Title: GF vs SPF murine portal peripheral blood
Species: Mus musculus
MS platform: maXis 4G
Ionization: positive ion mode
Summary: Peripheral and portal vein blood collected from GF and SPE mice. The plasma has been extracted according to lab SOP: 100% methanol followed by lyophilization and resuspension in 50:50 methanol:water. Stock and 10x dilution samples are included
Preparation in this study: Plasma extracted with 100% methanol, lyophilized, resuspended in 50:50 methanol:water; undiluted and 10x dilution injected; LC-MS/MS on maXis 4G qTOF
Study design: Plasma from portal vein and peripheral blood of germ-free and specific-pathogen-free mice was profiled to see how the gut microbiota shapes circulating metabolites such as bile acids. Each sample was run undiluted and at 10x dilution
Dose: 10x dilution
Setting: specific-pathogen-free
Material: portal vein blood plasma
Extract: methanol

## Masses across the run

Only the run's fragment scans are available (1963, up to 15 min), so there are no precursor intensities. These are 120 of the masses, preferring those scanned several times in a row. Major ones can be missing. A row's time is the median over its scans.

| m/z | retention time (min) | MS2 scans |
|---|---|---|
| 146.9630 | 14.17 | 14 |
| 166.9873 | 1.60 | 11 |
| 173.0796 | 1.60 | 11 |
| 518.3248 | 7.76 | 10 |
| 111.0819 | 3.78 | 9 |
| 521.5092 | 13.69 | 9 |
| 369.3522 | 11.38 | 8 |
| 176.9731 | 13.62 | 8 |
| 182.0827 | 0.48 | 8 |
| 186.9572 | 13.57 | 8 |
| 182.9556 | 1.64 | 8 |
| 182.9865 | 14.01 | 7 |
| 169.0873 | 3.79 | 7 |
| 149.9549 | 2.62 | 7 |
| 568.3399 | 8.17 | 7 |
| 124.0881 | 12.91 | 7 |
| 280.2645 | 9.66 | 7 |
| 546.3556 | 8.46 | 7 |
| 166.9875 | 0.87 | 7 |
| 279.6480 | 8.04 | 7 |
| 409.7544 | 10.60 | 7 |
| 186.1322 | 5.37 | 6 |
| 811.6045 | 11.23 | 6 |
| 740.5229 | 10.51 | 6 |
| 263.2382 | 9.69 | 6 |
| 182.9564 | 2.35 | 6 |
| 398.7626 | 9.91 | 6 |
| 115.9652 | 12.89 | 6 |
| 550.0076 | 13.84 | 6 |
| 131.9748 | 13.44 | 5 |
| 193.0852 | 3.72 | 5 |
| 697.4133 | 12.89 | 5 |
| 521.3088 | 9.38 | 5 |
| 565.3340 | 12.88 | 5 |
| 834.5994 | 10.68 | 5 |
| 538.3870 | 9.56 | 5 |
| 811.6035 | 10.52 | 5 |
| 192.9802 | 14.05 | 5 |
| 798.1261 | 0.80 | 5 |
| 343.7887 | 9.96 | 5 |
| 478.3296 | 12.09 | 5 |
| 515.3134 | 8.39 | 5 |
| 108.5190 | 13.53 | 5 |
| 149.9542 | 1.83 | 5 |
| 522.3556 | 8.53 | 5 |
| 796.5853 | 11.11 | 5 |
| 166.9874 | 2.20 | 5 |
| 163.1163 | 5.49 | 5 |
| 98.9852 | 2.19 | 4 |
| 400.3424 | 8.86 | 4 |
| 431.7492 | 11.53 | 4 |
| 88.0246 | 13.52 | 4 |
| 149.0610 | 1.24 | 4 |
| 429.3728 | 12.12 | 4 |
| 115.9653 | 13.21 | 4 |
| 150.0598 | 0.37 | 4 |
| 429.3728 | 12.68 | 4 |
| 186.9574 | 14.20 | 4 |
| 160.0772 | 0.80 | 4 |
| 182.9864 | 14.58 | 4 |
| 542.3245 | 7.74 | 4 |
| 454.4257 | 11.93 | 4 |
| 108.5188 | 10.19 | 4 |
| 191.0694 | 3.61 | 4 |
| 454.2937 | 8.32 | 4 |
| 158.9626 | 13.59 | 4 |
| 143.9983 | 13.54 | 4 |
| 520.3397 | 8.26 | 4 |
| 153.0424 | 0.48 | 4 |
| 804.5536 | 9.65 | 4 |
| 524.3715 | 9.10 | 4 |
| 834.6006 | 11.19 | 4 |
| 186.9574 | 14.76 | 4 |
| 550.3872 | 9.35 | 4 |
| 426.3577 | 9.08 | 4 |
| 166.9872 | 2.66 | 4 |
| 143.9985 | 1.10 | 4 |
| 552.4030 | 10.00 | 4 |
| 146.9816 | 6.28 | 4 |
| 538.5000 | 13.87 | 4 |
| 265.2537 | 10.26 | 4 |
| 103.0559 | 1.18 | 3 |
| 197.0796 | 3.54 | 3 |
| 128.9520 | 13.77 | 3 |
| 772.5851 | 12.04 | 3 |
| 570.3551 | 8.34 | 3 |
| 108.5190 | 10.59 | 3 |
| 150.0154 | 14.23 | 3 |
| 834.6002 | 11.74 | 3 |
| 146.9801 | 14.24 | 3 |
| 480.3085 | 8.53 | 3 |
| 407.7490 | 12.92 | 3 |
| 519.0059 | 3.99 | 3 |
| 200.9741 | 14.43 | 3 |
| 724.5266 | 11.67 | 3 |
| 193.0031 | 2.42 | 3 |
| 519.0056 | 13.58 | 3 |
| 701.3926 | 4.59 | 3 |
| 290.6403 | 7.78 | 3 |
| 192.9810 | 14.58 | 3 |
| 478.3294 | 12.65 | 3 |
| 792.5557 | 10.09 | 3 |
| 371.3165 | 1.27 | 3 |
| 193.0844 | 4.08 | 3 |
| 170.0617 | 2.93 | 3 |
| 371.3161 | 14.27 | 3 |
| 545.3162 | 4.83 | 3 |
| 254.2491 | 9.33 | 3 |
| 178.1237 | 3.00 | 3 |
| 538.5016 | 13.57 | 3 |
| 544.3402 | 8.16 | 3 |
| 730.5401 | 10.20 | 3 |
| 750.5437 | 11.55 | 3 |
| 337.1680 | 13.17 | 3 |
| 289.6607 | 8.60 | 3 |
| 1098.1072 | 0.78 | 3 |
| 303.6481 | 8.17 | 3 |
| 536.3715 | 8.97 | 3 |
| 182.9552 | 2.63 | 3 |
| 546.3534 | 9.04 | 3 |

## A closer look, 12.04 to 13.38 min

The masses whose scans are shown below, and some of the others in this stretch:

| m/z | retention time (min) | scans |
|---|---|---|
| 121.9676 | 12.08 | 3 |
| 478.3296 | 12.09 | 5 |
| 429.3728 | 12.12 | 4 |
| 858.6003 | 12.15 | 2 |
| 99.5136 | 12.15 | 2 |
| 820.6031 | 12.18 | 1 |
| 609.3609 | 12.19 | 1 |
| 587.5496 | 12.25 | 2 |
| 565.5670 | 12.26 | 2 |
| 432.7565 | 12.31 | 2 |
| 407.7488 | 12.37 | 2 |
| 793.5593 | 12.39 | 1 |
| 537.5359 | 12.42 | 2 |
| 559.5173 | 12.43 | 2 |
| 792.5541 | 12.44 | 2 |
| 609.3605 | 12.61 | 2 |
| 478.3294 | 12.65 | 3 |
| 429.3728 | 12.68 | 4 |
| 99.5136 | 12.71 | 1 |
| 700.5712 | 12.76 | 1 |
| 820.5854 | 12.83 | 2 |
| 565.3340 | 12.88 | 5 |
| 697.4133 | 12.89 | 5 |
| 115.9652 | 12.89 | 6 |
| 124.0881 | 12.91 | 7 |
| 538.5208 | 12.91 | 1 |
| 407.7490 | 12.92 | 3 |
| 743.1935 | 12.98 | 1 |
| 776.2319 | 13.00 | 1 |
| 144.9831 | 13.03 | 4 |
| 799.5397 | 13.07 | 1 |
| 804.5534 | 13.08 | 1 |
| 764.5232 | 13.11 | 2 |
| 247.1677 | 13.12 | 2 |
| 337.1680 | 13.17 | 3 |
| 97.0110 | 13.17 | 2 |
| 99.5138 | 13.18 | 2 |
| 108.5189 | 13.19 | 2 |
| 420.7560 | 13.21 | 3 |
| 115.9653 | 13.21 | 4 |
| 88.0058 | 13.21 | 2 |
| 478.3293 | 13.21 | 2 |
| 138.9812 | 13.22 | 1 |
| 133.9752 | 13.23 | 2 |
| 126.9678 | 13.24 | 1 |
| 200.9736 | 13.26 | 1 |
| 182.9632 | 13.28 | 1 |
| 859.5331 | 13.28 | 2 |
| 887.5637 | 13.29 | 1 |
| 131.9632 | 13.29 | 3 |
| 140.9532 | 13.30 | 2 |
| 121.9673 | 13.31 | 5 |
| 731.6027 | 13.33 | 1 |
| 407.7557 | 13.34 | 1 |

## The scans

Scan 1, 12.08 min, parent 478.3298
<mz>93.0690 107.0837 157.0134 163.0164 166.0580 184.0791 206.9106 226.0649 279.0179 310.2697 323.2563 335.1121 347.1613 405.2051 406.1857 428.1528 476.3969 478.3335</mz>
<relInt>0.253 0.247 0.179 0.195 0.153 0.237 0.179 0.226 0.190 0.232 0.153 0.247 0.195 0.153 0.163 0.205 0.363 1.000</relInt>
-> Tentative composition C24H49NO6P+.

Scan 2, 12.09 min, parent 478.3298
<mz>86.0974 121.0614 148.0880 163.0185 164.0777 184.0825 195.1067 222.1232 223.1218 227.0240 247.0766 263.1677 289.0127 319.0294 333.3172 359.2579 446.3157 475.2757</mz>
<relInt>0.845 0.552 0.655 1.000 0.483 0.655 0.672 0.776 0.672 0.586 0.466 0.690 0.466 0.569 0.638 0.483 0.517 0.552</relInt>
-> Tentative composition C24H49NO6P+.

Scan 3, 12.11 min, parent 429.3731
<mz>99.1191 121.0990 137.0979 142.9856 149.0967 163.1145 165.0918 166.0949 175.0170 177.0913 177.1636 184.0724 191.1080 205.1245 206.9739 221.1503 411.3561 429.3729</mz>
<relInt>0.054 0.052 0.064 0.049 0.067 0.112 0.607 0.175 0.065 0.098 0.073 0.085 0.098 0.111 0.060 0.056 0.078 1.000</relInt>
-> Ranked ion formulas (unconfirmed): C29H49O2+, score 0.44.

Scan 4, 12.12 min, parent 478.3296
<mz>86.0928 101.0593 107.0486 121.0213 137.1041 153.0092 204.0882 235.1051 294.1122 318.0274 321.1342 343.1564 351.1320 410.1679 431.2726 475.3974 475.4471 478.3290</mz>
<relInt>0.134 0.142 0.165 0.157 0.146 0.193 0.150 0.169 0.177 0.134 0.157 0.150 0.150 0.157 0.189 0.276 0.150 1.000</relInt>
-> Tentative composition C24H49NO6P+. A better scan would help confirm this.

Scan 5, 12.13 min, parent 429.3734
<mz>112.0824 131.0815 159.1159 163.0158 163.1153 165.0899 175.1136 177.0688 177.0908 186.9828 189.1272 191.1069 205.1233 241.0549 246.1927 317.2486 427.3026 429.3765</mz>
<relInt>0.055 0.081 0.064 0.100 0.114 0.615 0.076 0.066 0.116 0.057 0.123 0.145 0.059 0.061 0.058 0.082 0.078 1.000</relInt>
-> Tentative composition C29H49O2+.

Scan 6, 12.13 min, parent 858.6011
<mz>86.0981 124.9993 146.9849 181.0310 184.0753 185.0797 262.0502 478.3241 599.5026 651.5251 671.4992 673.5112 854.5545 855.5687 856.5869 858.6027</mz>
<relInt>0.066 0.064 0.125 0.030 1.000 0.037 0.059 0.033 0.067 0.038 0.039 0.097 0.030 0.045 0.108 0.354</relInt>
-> Likely the lipid PC 42:8 (C50H84NO8P, [M+H]+).
Assigned peaks: 858.6027: C50H85NO8P+ precursor; 262.0502: C9H13NO6P+; 184.0753: C5H15NO4P+; 146.9849: C4H4O4P+; 86.0981: C5H12N+

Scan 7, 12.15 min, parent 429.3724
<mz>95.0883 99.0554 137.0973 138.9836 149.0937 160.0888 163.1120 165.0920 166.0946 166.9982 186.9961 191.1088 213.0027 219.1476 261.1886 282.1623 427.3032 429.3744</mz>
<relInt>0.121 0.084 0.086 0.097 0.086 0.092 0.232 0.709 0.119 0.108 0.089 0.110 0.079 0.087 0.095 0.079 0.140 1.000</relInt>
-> Tentative composition C29H49O2+.

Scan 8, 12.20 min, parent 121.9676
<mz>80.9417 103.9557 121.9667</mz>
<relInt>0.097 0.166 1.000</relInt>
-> Likely inorganic or metal-containing ion. A better scan would help confirm this.

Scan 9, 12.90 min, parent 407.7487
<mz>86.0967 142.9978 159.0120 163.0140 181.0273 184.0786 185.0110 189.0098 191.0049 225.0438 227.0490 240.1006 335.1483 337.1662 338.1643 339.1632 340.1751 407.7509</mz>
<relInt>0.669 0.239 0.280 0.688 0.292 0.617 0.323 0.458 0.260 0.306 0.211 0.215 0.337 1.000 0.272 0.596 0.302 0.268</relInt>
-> Unassigned.

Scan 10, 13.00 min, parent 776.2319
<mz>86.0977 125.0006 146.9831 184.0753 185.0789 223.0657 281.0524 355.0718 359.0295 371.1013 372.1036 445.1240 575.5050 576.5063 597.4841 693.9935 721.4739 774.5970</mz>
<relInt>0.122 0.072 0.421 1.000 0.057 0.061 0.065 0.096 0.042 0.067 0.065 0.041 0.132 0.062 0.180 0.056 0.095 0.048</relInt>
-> Likely siloxane background ion. A better scan would help confirm this.

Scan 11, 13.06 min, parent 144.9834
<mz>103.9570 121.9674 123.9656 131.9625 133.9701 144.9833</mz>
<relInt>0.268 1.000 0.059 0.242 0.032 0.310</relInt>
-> Tentative composition C5H2N2NaS+. This spectrum alone may not be enough to confirm it. Much of the strong signal is not assigned to this ion.

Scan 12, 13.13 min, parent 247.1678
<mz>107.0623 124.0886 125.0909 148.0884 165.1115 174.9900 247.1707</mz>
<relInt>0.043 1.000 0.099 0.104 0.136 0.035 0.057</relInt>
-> Tentative composition C12H19N6+. A better scan would help confirm this.
Assigned peaks: 247.1707: C12H19N6+ precursor; 148.0884: C8H10N3+ (C4H9N3 lost); 124.0886: C6H10N3+

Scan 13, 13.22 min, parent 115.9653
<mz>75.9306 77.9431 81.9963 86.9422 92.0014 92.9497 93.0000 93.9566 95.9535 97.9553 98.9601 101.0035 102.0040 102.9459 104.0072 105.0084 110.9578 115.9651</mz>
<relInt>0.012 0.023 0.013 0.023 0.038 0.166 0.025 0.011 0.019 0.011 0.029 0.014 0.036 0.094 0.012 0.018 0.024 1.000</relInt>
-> Likely inorganic or metal-containing ion.

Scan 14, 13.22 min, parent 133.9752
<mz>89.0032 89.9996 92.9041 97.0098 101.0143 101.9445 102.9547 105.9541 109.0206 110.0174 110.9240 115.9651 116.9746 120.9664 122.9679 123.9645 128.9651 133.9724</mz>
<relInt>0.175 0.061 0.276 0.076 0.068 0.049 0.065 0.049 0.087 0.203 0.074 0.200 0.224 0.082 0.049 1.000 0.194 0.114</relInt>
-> Likely inorganic or metal-containing ion. A better scan would help confirm this.

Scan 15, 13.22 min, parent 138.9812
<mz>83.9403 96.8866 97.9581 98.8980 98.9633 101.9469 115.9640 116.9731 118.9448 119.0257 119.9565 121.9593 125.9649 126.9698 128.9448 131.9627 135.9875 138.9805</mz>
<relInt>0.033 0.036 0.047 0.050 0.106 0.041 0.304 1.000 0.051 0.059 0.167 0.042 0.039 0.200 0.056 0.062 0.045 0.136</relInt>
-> Likely inorganic or metal-containing ion.

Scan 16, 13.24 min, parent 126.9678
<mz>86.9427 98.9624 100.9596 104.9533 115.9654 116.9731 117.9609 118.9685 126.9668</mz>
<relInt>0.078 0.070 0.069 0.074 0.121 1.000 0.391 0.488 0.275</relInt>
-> Likely inorganic or metal-containing ion.

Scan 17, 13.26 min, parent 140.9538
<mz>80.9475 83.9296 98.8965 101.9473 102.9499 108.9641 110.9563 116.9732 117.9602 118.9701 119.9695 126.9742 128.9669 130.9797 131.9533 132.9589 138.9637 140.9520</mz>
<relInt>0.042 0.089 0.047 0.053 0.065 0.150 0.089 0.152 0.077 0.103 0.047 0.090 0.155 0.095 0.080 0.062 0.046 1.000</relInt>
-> Likely inorganic or metal-containing ion.

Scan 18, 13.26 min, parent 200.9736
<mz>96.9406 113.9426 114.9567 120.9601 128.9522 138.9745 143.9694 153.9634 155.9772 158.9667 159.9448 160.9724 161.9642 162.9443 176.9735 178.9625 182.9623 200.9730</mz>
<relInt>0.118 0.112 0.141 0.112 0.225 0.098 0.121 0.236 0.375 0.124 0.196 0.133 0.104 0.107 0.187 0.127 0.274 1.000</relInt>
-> Likely inorganic or metal-containing ion.

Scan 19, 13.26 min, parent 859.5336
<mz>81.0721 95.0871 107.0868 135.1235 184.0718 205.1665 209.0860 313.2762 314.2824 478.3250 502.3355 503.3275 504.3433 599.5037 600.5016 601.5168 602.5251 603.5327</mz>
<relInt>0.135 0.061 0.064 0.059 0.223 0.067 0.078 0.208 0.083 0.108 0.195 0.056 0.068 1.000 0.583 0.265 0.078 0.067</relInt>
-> Tentative composition C45H80O13P+.

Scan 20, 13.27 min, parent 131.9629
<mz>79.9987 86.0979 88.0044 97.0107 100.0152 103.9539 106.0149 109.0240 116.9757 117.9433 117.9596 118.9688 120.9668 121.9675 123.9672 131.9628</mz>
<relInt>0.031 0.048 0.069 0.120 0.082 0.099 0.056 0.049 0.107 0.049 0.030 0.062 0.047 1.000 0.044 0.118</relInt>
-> Likely inorganic or metal-containing ion. A better scan would help confirm this.

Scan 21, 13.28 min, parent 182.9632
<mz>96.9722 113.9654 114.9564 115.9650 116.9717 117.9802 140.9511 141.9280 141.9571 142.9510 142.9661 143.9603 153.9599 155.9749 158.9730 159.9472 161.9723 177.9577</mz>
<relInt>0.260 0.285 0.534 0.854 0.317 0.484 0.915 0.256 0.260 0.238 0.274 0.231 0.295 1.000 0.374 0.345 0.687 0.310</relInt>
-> Likely inorganic or metal-containing ion. A better scan would help confirm this.

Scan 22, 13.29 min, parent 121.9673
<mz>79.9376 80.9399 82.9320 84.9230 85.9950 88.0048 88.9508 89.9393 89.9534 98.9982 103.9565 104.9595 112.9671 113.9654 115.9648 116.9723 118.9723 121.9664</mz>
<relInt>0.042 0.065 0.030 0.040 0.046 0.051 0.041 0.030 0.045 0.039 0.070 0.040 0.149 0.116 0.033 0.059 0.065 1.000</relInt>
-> Likely inorganic or metal-containing ion.

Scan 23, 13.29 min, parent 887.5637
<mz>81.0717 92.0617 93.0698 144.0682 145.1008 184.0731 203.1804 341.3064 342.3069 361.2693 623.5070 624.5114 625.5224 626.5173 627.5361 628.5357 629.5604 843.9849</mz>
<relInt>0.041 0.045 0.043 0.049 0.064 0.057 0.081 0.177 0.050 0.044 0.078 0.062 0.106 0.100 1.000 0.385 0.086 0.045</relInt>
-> Tentative composition C47H84O13P+.

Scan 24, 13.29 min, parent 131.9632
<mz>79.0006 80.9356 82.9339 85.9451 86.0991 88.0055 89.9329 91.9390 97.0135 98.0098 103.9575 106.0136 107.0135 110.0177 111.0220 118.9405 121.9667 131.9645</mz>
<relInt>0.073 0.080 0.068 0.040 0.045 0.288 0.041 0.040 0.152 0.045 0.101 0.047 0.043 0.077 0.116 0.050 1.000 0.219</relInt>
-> Likely inorganic or metal-containing ion. A better scan would help confirm this.

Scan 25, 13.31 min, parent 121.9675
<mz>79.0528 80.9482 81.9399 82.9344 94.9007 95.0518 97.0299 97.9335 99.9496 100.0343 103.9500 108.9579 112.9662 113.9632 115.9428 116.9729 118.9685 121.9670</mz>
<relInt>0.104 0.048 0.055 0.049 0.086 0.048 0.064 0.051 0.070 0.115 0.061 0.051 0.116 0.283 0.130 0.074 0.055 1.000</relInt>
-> Likely inorganic or metal-containing ion.

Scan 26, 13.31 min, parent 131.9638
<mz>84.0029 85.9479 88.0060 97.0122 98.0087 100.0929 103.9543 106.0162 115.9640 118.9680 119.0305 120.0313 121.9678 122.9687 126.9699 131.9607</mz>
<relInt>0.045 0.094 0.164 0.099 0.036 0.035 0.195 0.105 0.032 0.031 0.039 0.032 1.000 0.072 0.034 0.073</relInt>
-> Likely inorganic or metal-containing ion.

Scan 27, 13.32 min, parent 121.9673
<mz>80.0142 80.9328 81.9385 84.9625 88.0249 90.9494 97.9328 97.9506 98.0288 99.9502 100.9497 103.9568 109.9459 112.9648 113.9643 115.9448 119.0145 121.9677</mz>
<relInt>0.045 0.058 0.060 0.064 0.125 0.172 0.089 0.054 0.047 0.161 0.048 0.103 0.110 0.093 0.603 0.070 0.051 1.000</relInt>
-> Likely inorganic or metal-containing ion.

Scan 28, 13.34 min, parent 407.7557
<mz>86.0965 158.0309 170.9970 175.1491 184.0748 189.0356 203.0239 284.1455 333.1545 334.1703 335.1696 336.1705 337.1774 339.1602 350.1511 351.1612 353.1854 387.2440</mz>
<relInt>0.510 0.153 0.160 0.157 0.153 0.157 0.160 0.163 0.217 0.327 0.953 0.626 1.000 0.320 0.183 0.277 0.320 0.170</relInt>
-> Not annotated.

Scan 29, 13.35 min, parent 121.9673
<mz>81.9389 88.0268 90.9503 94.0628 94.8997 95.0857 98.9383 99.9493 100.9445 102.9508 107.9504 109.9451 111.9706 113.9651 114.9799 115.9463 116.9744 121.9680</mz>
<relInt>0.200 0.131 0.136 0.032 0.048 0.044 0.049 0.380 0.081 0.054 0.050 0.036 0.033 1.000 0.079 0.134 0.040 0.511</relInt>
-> Likely inorganic or metal-containing ion.

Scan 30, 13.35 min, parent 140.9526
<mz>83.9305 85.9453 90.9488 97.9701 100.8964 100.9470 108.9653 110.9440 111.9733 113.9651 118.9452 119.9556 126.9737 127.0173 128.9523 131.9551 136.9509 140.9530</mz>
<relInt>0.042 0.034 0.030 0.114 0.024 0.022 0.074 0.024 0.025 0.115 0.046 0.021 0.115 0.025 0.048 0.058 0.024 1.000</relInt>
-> Likely inorganic or metal-containing ion.

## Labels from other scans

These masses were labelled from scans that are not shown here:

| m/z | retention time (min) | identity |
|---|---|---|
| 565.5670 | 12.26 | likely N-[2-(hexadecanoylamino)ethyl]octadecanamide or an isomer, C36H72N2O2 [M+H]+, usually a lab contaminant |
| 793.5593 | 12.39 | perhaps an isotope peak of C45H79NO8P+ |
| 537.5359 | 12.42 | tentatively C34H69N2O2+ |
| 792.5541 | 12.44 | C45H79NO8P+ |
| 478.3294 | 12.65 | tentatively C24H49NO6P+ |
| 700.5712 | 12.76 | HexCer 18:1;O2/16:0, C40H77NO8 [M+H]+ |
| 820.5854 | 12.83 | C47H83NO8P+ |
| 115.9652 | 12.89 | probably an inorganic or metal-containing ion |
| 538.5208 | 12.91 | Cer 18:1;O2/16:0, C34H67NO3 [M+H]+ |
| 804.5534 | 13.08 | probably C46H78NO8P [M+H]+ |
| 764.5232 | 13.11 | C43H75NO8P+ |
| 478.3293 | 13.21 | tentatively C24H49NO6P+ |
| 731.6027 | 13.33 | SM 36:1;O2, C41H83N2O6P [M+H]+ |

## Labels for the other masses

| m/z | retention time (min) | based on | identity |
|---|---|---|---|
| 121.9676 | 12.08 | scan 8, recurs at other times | probably an inorganic or metal-containing ion (perhaps background, or a peak's tail) |
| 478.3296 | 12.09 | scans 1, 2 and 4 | tentatively C24H49NO6P+ |
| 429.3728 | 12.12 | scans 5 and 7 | tentatively C29H49O2+ |
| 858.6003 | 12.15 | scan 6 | likely PC 42:8, C50H84NO8P [M+H]+ |
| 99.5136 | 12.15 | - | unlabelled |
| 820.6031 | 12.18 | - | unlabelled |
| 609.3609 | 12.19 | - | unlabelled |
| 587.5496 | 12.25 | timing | probably [M+Na]+ of the molecule that gives 565.5670 (likely N-[2-(hexadecanoylamino)ethyl]octadecanamide or an isomer), usually a lab contaminant |
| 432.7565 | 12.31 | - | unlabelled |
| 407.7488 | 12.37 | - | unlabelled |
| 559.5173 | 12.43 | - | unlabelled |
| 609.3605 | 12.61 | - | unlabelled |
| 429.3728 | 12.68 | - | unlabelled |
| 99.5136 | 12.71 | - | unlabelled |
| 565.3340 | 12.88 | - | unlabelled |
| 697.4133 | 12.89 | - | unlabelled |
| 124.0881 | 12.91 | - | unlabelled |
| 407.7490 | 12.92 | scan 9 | unlabelled |
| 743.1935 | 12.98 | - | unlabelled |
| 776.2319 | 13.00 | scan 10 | probably a siloxane background ion |
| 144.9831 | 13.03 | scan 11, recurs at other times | tentatively C5H2N2NaS+ (the spectrum may be mixed) (perhaps background, or a peak's tail) |
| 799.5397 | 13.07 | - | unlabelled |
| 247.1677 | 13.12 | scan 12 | tentatively C12H19N6+ |
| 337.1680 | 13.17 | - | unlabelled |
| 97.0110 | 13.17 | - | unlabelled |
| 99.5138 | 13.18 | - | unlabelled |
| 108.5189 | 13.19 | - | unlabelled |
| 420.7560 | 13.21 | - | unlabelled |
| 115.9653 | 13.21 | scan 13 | probably an inorganic or metal-containing ion |
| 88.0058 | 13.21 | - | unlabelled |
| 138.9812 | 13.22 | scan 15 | probably an inorganic or metal-containing ion |
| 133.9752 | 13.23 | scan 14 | probably an inorganic or metal-containing ion |
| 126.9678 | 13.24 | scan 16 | probably an inorganic or metal-containing ion |
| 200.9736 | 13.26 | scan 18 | probably an inorganic or metal-containing ion |
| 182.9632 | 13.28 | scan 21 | probably an inorganic or metal-containing ion |
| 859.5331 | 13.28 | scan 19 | tentatively C45H80O13P+ |
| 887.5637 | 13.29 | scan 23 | tentatively C47H84O13P+ |
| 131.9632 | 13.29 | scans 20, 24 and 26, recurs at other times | probably an inorganic or metal-containing ion (perhaps background, or a peak's tail) |
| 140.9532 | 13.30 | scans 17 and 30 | probably an inorganic or metal-containing ion |
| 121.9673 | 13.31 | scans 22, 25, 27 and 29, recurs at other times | probably an inorganic or metal-containing ion (perhaps background, or a peak's tail) |
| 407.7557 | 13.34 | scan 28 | unlabelled |

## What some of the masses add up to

- At 12.26 min, 2 masses probably come from one molecule, likely N-[2-(hexadecanoylamino)ethyl]octadecanamide or an isomer (C36H72N2O2), usually a lab contaminant: 565.5670 [M+H]+ and 587.5496 [M+Na]+.